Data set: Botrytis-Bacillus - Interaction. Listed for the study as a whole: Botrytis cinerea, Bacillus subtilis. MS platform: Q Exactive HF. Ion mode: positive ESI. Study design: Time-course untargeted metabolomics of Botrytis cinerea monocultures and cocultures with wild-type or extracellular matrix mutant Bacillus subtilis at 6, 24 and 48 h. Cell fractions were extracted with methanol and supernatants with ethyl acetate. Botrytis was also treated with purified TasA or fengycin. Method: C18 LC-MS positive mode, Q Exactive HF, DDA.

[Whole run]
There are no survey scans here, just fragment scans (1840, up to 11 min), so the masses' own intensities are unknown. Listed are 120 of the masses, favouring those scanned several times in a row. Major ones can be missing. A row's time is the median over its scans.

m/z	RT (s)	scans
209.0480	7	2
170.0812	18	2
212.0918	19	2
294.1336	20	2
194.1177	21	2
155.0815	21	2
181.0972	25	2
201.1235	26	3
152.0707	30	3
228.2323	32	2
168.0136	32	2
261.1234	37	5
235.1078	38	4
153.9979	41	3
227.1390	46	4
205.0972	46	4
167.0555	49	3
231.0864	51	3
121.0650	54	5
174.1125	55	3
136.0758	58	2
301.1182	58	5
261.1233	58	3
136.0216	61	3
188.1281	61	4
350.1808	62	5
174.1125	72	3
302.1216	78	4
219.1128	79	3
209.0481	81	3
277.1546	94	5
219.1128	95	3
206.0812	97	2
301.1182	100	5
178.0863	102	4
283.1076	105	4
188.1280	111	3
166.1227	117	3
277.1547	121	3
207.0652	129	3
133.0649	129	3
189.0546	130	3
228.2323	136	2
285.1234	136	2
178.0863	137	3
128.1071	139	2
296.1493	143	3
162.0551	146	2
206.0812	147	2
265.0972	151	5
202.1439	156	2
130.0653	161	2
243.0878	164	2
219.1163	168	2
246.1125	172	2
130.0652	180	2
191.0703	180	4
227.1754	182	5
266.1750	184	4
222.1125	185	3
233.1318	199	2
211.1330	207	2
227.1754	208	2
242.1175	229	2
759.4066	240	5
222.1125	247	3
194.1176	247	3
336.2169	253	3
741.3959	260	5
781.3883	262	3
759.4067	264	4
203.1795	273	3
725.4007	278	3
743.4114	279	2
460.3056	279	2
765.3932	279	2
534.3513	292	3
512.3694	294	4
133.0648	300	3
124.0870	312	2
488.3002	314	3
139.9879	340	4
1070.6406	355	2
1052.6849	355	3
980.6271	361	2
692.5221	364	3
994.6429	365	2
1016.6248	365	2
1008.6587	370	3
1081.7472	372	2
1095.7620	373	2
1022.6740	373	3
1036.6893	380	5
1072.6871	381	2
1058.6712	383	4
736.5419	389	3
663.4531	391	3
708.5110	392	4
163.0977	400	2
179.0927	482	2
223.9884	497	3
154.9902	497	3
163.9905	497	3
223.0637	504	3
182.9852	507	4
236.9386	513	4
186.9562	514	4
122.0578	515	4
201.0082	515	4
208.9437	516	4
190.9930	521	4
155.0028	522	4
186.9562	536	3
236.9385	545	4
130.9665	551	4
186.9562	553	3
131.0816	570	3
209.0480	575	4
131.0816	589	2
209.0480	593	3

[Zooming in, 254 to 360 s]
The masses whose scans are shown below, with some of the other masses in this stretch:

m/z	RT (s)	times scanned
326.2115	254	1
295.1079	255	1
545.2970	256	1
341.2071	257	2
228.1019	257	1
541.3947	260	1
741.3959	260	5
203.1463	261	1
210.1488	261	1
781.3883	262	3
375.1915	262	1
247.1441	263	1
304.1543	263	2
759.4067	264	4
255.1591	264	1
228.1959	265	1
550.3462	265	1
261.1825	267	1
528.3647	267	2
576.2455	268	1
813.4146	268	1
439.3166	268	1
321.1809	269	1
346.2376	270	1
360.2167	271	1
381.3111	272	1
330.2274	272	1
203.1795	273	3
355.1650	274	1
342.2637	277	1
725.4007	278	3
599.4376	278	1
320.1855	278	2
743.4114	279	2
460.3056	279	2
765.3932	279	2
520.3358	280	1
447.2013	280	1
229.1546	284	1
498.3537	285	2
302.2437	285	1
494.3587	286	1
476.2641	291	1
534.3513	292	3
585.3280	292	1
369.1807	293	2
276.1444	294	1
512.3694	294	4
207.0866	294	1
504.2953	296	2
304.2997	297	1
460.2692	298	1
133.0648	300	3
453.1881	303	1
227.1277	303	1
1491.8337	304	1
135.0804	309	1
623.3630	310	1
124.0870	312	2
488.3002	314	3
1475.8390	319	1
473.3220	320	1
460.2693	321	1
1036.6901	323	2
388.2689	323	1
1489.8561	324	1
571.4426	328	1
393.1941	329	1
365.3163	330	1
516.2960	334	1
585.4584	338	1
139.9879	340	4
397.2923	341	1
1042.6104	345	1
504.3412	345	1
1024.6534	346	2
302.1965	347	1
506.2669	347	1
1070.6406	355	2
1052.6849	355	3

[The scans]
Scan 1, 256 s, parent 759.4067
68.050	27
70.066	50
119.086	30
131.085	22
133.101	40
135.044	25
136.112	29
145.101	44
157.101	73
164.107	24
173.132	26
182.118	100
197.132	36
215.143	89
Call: By mass alone: 173.132 C13H17+, 164.107 C10H14NO+, 157.101 C12H13+, 145.101 C11H13+, 136.112 C9H14N+, 133.101 C10H13+, 131.085 C10H11+, 119.086 C9H11+, 70.066 C4H8N+, 68.050 C4H6N+. Often a marker: 70.066 (proline immonium); isomers are possible. Formula candidates: C40H59N2O12+ 0.27. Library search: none.

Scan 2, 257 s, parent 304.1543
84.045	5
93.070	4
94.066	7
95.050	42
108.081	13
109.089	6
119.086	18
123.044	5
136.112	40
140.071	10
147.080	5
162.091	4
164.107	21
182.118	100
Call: Ion formula C17H22NO4+; adduct and structure open.
Fragment ions:
  84.045 C4H6NO+
  93.070 C7H9+
  94.066 C6H8N+
  95.050 C6H7O+
  108.081 C7H10N+
  119.086 C9H11+
  123.044 C7H7O2+
  136.112 C9H14N+
  140.071 C7H10NO2+
  147.080 C10H11O+
  162.091 C10H12NO+
  164.107 C10H14NO+
  182.118 C10H16NO2+

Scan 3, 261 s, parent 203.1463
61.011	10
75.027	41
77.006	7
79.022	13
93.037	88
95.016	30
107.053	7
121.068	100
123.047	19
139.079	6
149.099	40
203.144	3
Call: Tentative composition C11H23OS+.
Fragment ions:
  61.011 C2H5S+
  75.027 C3H7S+
  77.006 C2H5OS+
  79.022 C2H7OS+
  93.037 C3H9OS+
  107.053 C4H11OS+ loss of C7H12
  121.068 C5H13OS+ loss of C6H10
  149.099 C7H17OS+ loss of C4H6

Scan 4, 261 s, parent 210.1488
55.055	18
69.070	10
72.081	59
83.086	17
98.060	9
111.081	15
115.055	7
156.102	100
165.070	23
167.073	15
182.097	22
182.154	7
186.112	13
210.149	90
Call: Ion formula C12H20NO2+; adduct and structure open.
Fragment ions:
  55.055 C4H7+
  69.070 C5H9+
  72.081 C4H10N+
  83.086 C6H11+
  98.060 C5H8NO+
  111.081 C7H11O+ loss of C5H9NO
  115.055 C9H7+
  156.102 C8H14NO2+ loss of C4H6
  182.154 C11H20NO+ loss of CO
  210.149 C12H20NO2+ (precursor)

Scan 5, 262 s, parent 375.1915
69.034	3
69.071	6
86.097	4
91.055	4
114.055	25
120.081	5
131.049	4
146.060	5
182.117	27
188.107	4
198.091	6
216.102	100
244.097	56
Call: C20H27N2O5+; most likely C20H26N2O5 as [M+H]+. No structure assigned.
Fragment ions:
  69.071 C5H9+
  114.055 C5H8NO2+
  120.081 C8H10N+
  146.060 C9H8NO+
  182.117 C10H16NO2+
  198.091 C13H12NO+
  216.102 C13H14NO2+
  244.097 C14H14NO3+

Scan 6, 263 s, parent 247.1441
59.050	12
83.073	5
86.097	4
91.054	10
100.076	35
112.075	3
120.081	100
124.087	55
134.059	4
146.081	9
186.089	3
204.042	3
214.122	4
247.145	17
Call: Tentative composition C14H19N2O2+.
Fragment ions:
  59.050 C3H7O+
  86.097 C5H12N+
  91.054 C7H7+
  100.076 C5H10NO+
  120.081 C8H10N+
  247.145 C14H19N2O2+ (precursor)

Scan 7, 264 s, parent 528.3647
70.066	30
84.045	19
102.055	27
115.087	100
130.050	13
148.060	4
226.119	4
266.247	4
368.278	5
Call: C27H50N3O7+; most likely C27H49N3O7 as [M+H]+. No structure assigned. Class: Carboxylic acids and derivatives.
Fragment ions:
  70.066 C4H8N+
  84.045 C4H6NO+
  102.055 C4H8NO2+
  115.087 C5H11N2O+
  130.050 C5H8NO3+
  148.060 C5H10NO4+
  226.119 C10H16N3O3+

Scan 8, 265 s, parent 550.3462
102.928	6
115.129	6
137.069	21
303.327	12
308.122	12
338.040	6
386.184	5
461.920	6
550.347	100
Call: Appears at about the same time as scan 7, and together they fit one molecule, C27H49N3O7, as [M+H]+ there and [M+Na]+ here. That would make the ion C27H49N3NaO7+.

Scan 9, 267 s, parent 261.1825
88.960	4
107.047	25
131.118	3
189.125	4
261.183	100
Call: Tentative composition C15H26NaO2+.
Possible structures for C15H26O2 [M+Na]+ (probability):
  Farnesoic acid derivative, CC(C)=CCCC(C)=CCCC(C)CC(=O)O: 7%
  5-(4-methylpentyl)-2-propan-2-ylcyclohexane-1,3-dione, CC(C)CCCC1CC(=O)C(C(C)C)C(=O)C1: 4%
  6-ethoxy-7-methyl-1-pentylbicyclo[3.2.0]heptan-2-one, CCCCCC12C(=O)CCC1C(OCC)C2C: 3%
  none of these: 86%
Fragment ions:
  107.047 C5H8NaO+
  189.125 C11H18NaO+ loss of C4H8O
  261.183 C15H26NaO2+ (precursor)

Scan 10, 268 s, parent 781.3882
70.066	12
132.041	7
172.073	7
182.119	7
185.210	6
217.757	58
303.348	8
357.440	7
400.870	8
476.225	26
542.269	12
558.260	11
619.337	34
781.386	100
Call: Neutral losses: C6H10O5 to 619.337. By mass alone: 70.066 C4H8N+. Often a marker: 70.066 (proline immonium); isomers are possible. No confident formula. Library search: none.

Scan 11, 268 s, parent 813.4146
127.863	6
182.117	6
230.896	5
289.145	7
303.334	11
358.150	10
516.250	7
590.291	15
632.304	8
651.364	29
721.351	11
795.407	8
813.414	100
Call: Neutral losses: H2O to 795.407, C6H10O5 to 651.364. No confident formula. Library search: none.

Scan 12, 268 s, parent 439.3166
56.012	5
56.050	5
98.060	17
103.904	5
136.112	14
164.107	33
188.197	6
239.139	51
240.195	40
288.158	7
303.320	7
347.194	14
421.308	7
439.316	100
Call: Ion formula C24H43N2O5+; adduct and structure open.
Fragment ions:
  56.050 C3H6N+
  98.060 C5H8NO+
  136.112 C9H14N+
  164.107 C10H14NO+
  239.139 C12H19N2O3+
  439.316 C24H43N2O5+ (precursor)

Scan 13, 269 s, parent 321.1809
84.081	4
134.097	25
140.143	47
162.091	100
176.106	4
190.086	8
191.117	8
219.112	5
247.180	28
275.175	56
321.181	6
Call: C17H25N2O4+; most likely C17H24N2O4 as [M+H]+. No structure assigned. Class: Carboxylic acids and derivatives.
Fragment ions:
  134.097 C9H12N+
  140.143 C9H18N+
  162.091 C10H12NO+
  190.086 C11H12NO2+
  191.117 C11H15N2O+
  219.112 C12H15N2O2+
  247.180 C15H23N2O+ loss of C2H2O3
  275.175 C16H23N2O2+ loss of CH2O2
  321.181 C17H25N2O4+ (precursor)

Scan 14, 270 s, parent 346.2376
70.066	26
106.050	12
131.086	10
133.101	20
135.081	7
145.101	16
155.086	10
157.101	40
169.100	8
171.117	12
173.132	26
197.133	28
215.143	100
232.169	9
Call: Ion formula C21H32NO3+; adduct and structure open.
Fragment ions:
  70.066 C4H8N+
  106.050 C3H8NO3+
  131.086 C10H11+
  133.101 C10H13+
  135.081 C9H11O+
  145.101 C11H13+
  155.086 C12H11+
  157.101 C12H13+
  171.117 C13H15+
  173.132 C13H17+
  197.133 C15H17+
  215.143 C15H19O+
  232.169 C15H22NO+

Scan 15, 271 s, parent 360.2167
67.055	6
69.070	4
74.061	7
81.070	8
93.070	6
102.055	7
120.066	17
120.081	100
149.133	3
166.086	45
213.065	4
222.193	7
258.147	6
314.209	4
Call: Ion formula C21H30NO4+; adduct and structure open. Class: Carboxylic acids and derivatives.
Fragment ions:
  67.055 C5H7+
  69.070 C5H9+
  74.061 C3H8NO+
  81.070 C6H9+
  93.070 C7H9+
  102.055 C4H8NO2+
  120.066 C4H10NO3+
  120.081 C8H10N+
  166.086 C9H12NO2+

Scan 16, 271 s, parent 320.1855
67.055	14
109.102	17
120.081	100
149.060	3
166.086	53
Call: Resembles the [M+H]+ spectrum of 3-hydroxynonanoyl phenylalanine (CCCCCCC(O)CC(=O)NC(Cc1ccccc1)C(=O)O, m/z 322.2013); the precursor differs by -H2. (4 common, 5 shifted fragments) That gives C18H25NO4 ([M+H]+). Reads as two fewer hydrogens (one more ring or double bond). Treat the relationship as a lead only.
Fragment ions:
  67.055 C5H7+
  109.102 C8H13+
  120.081 C8H10N+
  149.060 C9H9O2+
  166.086 C9H12NO2+

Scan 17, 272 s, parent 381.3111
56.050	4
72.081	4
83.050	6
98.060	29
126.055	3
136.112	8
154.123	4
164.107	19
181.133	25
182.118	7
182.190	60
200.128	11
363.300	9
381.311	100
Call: C22H41N2O3+; most likely C22H40N2O3 as [M+H]+. No structure assigned.
Possible structures for C22H40N2O3 [M+H]+ (probability):
  CC1(C)CC2(CC(C)(C)N1O)OC1(CCCCCCCCCCC1)NC2=O: 29%
  CC1(C)CC2(CC(C)(CO)N1)OC1(CCCCCCCCCCC1)NC2=O (in silico): 4%
  none of these: 67%
Fragment ions:
  56.050 C3H6N+
  72.081 C4H10N+
  83.050 C5H7O+
  98.060 C5H8NO+
  126.055 C6H8NO2+
  136.112 C9H14N+
  154.123 C9H16NO+
  164.107 C10H14NO+
  181.133 C10H17N2O+
  182.118 C10H16NO2+
  182.190 C12H24N+
  200.128 C10H18NO3+
  363.300 C22H39N2O2+ loss of H2O
  381.311 C22H41N2O3+ (precursor)

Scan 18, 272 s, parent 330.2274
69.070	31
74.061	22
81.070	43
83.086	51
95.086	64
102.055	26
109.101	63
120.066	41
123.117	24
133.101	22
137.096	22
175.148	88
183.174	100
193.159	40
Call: C17H32NO5+; most likely C17H31NO5 as [M+H]+. No structure assigned.
Fragment ions:
  69.070 C5H9+
  74.061 C3H8NO+
  81.070 C6H9+
  83.086 C6H11+
  95.086 C7H11+
  102.055 C4H8NO2+
  109.101 C8H13+
  120.066 C4H10NO3+
  123.117 C9H15+
  133.101 C10H13+
  137.096 C9H13O+
  175.148 C13H19+
  183.174 C12H23O+
  193.159 C13H21O+

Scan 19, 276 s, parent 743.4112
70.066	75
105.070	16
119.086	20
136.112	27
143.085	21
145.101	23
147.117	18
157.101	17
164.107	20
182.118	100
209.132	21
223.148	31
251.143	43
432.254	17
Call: Tentative composition C40H59N2O11+.
Fragment ions:
  70.066 C4H8N+
  105.070 C8H9+
  119.086 C9H11+
  136.112 C9H14N+
  143.085 C11H11+
  145.101 C11H13+
  147.117 C11H15+
  157.101 C12H13+
  164.107 C10H14NO+
  182.118 C10H16NO2+
  209.132 C16H17+
  223.148 C17H19+
  251.143 C18H19O+
  432.254 C28H34NO3+

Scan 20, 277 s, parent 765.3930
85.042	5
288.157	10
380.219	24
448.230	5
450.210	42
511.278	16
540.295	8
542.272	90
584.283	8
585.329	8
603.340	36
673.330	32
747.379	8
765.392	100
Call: Tentatively CC(C=CC=CC=CCNC(=O)C(CC(C)C)OC1OC(CO)C(O)C(O)C1O)=CC=CC=C(C)C(O)CC(=O)NC(C)=CC=CC=CC(C)C(=O)O or a related isomer (C40H58N2O11, [M+Na]+). Class: Fatty Acyls.
Fragment ions:
  288.157 C15H23NNaO3+
  380.219 C22H31NNaO3+
  448.230 C22H35NNaO7+
  450.210 C21H33NNaO8+
  511.278 C27H40N2NaO6+
  542.272 C28H41NNaO8+
  584.283 C30H43NNaO9+
  603.340 C34H48N2NaO6+
  673.330 C33H50N2NaO11+ loss of C7H8
  765.392 C40H58N2NaO11+ (precursor)

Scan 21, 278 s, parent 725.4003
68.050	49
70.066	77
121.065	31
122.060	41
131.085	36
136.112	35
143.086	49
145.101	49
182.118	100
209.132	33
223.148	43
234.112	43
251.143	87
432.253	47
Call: Tentative composition C40H57N2O10+.
Fragment ions:
  68.050 C4H6N+
  70.066 C4H8N+
  121.065 C8H9O+
  122.060 C7H8NO+
  131.085 C10H11+
  136.112 C9H14N+
  143.086 C11H11+
  145.101 C11H13+
  182.118 C10H16NO2+
  209.132 C16H17+
  223.148 C17H19+
  234.112 C13H16NO3+
  251.143 C18H19O+
  432.253 C28H34NO3+

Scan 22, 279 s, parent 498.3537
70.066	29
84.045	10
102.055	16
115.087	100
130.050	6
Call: Tentative composition C26H48N3O6+.
Fragment ions:
  70.066 C4H8N+
  84.045 C4H6NO+
  102.055 C4H8NO2+
  115.087 C5H11N2O+
  130.050 C5H8NO3+

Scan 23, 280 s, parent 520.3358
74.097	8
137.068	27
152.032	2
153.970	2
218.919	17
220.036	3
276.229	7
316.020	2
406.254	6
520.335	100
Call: C26H47N3NaO6+; most likely C26H47N3O6 as [M+Na]+. No structure assigned. Another ion of the same compound would help confirm this.
Fragment ions:
  74.097 C4H12N+
  137.068 C5H10N2NaO+
  152.032 C5H7NNaO3+
  276.229 C13H30N3O3+
  520.335 C26H47N3NaO6+ (precursor)

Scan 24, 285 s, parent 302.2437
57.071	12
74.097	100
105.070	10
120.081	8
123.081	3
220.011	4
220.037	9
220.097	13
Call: Formula candidates: C15H32N3O3+ 0.55. Top candidate: [M+H]+ of C15H31N3O3. If C15H32N3O3+: peaks explained: 120.081 C8H10N+, 105.070 C8H9+, 74.097 C4H12N+, 57.071 C4H9+. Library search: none.

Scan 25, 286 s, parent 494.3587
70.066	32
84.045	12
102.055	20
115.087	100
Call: Tentative composition C27H48N3O5+.
Fragment ions:
  70.066 C4H8N+
  84.045 C4H6NO+
  102.055 C4H8NO2+
  115.087 C5H11N2O+

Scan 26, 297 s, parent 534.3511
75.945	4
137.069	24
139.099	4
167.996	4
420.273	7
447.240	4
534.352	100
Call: C27H49N3NaO6+; most likely C27H49N3O6 as [M+Na]+. No structure assigned. Class: Carboxylic acids and derivatives. Another ion of the same compound would help confirm this.
Fragment ions:
  137.069 C5H10N2NaO+
  420.273 C22H39NNaO5+
  534.352 C27H49N3NaO6+ (precursor)

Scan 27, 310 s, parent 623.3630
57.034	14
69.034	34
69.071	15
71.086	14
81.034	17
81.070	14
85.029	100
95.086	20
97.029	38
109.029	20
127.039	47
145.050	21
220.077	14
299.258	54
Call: Tentative composition C30H55O13+.
Fragment ions:
  57.034 C3H5O+
  69.034 C4H5O+
  69.071 C5H9+
  71.086 C5H11+
  81.034 C5H5O+
  81.070 C6H9+
  85.029 C4H5O2+
  95.086 C7H11+
  97.029 C5H5O2+
  109.029 C6H5O2+
  127.039 C6H7O3+
  145.050 C6H9O4+
  299.258 C18H35O3+

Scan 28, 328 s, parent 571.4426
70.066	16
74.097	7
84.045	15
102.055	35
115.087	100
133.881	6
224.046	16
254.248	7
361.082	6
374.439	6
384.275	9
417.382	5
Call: By mass alone: 115.087 C5H11N2O+, 102.055 C4H8NO2+, 84.045 C4H6NO+, 74.097 C4H12N+, 70.066 C4H8N+. Often a marker: 84.045 (glutamate or glutamine fragment), 70.066 (proline immonium); isomers are possible. Formula candidates: C30H59N4O6+ 0.19. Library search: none.

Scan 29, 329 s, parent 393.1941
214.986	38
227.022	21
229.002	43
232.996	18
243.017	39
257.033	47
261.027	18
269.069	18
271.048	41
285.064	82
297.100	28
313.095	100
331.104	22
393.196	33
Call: Likely iron adduct ion: FeC17H37O6+.

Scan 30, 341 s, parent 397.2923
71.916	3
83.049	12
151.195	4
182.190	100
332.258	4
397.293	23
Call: By mass alone: 83.049 C5H7O+. No confident formula. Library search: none.

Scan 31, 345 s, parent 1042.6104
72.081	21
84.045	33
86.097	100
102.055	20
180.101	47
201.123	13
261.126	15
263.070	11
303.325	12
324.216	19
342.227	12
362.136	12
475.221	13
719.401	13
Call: By mass alone: 102.055 C4H8NO2+, 86.097 C5H12N+, 84.045 C4H6NO+, 72.081 C4H10N+. Often a marker: 86.097 (leucine or isoleucine immonium), 84.045 (glutamate or glutamine fragment); isomers are possible. No confident formula. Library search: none.

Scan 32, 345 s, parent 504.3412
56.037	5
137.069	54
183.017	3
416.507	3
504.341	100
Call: C26H47N3NaO5+; most likely C26H47N3O5 as [M+Na]+. No structure assigned. Another ion of the same compound would help confirm this.
Fragment ions:
  137.069 C5H10N2NaO+
  504.341 C26H47N3NaO5+ (precursor)

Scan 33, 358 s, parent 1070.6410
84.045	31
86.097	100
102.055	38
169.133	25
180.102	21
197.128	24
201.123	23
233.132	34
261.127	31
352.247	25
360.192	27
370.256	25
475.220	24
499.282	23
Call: C52H92N7O14S+; most likely C52H91N7O14S as [M+H]+. No structure assigned. A better scan would help confirm this.
Fragment ions:
  84.045 C4H6NO+
  86.097 C5H12N+
  102.055 C4H8NO2+
  169.133 C9H17N2O+
  180.102 C10H14NO2+
  197.128 C8H15N5O+•
  201.123 C9H17N2O3+
  233.132 C10H21N2O2S+
  261.127 C11H21N2O3S+
  352.247 C16H30N7O2+

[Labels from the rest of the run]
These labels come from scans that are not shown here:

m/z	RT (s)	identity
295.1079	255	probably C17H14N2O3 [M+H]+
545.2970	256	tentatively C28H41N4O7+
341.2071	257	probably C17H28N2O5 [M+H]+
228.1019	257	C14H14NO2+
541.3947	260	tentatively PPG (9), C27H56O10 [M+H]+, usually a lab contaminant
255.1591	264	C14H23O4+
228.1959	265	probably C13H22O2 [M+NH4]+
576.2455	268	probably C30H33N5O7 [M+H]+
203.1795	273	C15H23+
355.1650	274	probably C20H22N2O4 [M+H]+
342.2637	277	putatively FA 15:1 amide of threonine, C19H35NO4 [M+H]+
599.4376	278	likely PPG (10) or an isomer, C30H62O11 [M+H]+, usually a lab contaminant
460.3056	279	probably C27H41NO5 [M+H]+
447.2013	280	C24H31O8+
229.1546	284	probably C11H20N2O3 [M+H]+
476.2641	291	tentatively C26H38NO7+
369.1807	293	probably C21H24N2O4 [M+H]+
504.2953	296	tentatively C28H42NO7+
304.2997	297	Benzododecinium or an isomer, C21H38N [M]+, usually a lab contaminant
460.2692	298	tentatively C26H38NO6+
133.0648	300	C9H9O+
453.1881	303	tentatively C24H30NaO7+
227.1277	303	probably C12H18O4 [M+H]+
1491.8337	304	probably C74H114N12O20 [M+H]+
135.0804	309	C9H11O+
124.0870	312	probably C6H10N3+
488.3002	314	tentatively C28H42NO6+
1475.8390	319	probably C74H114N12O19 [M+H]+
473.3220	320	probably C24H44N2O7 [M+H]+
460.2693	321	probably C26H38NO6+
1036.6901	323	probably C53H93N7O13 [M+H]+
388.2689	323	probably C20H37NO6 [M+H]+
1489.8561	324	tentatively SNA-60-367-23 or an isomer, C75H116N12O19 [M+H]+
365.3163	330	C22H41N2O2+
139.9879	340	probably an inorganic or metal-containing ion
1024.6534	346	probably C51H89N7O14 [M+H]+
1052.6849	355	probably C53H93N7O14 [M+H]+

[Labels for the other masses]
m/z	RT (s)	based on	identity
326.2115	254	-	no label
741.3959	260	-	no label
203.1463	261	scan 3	tentatively C11H23OS+
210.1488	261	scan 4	C12H20NO2+
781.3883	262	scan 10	no label
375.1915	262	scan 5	probably C20H26N2O5 [M+H]+
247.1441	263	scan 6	tentatively C14H19N2O2+
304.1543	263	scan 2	C17H22NO4+
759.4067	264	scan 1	no label
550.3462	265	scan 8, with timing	probably [M+Na]+ of the molecule that gives 528.3647 (C27H49N3O7)
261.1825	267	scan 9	tentatively C15H26NaO2+
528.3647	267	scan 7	probably C27H49N3O7 [M+H]+
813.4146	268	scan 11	no label
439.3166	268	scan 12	C24H43N2O5+
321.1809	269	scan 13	probably C17H24N2O4 [M+H]+
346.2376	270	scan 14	C21H32NO3+
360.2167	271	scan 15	C21H30NO4+
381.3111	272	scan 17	probably C22H40N2O3 [M+H]+
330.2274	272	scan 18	probably C17H31NO5 [M+H]+
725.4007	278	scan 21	tentatively C40H57N2O10+
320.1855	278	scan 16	probably C18H25NO4 [M+H]+
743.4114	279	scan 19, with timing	probably [M+H]+ of the molecule that gives 765.3932 (C40H58N2O11)
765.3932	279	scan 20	tentatively CC(C=CC=CC=CCNC(=O)C(CC(C)C)OC1OC(CO)C(O)C(O)C1O)=CC=CC=C(C)C(O)CC(=O)NC(C)=CC=CC=CC(C)C(=O)O or an isomer, C40H58N2O11 [M+Na]+
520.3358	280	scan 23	probably C26H47N3O6 [M+Na]+
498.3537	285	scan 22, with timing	probably [M+H]+ of the molecule that gives 520.3358 (C26H47N3O6)
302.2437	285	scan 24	no label
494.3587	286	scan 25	tentatively C27H48N3O5+
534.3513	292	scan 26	probably C27H49N3O6 [M+Na]+
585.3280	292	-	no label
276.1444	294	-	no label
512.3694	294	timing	probably [M+H]+ of the molecule that gives 534.3513 (C27H49N3O6)
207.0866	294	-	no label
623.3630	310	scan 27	tentatively C30H55O13+
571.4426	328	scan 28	no label
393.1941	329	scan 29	probably an iron adduct ion
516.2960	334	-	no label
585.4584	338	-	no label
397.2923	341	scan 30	no label
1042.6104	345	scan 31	no label
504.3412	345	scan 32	probably C26H47N3O5 [M+Na]+
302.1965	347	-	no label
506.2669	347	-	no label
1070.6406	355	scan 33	probably C52H91N7O14S [M+H]+

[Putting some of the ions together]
- At 267 s, 2 masses probably come from one molecule, C27H49N3O7: 528.3647 [M+H]+ and 550.3462 [M+Na]+.
- At 279 s, 2 masses probably come from one molecule, tentatively CC(C=CC=CC=CCNC(=O)C(CC(C)C)OC1OC(CO)C(O)C(O)C1O)=CC=CC=C(C)C(O)CC(=O)NC(C)=CC=CC=CC(C)C(=O)O or an isomer (C40H58N2O11): 765.3932 [M+Na]+ and 743.4114 [M+H]+.
- At 280 s, 2 masses probably come from one molecule, C26H47N3O6: 520.3358 [M+Na]+ and 498.3537 [M+H]+.
- At 292 s, 2 masses probably come from one molecule, C27H49N3O6: 534.3513 [M+Na]+ and 512.3694 [M+H]+.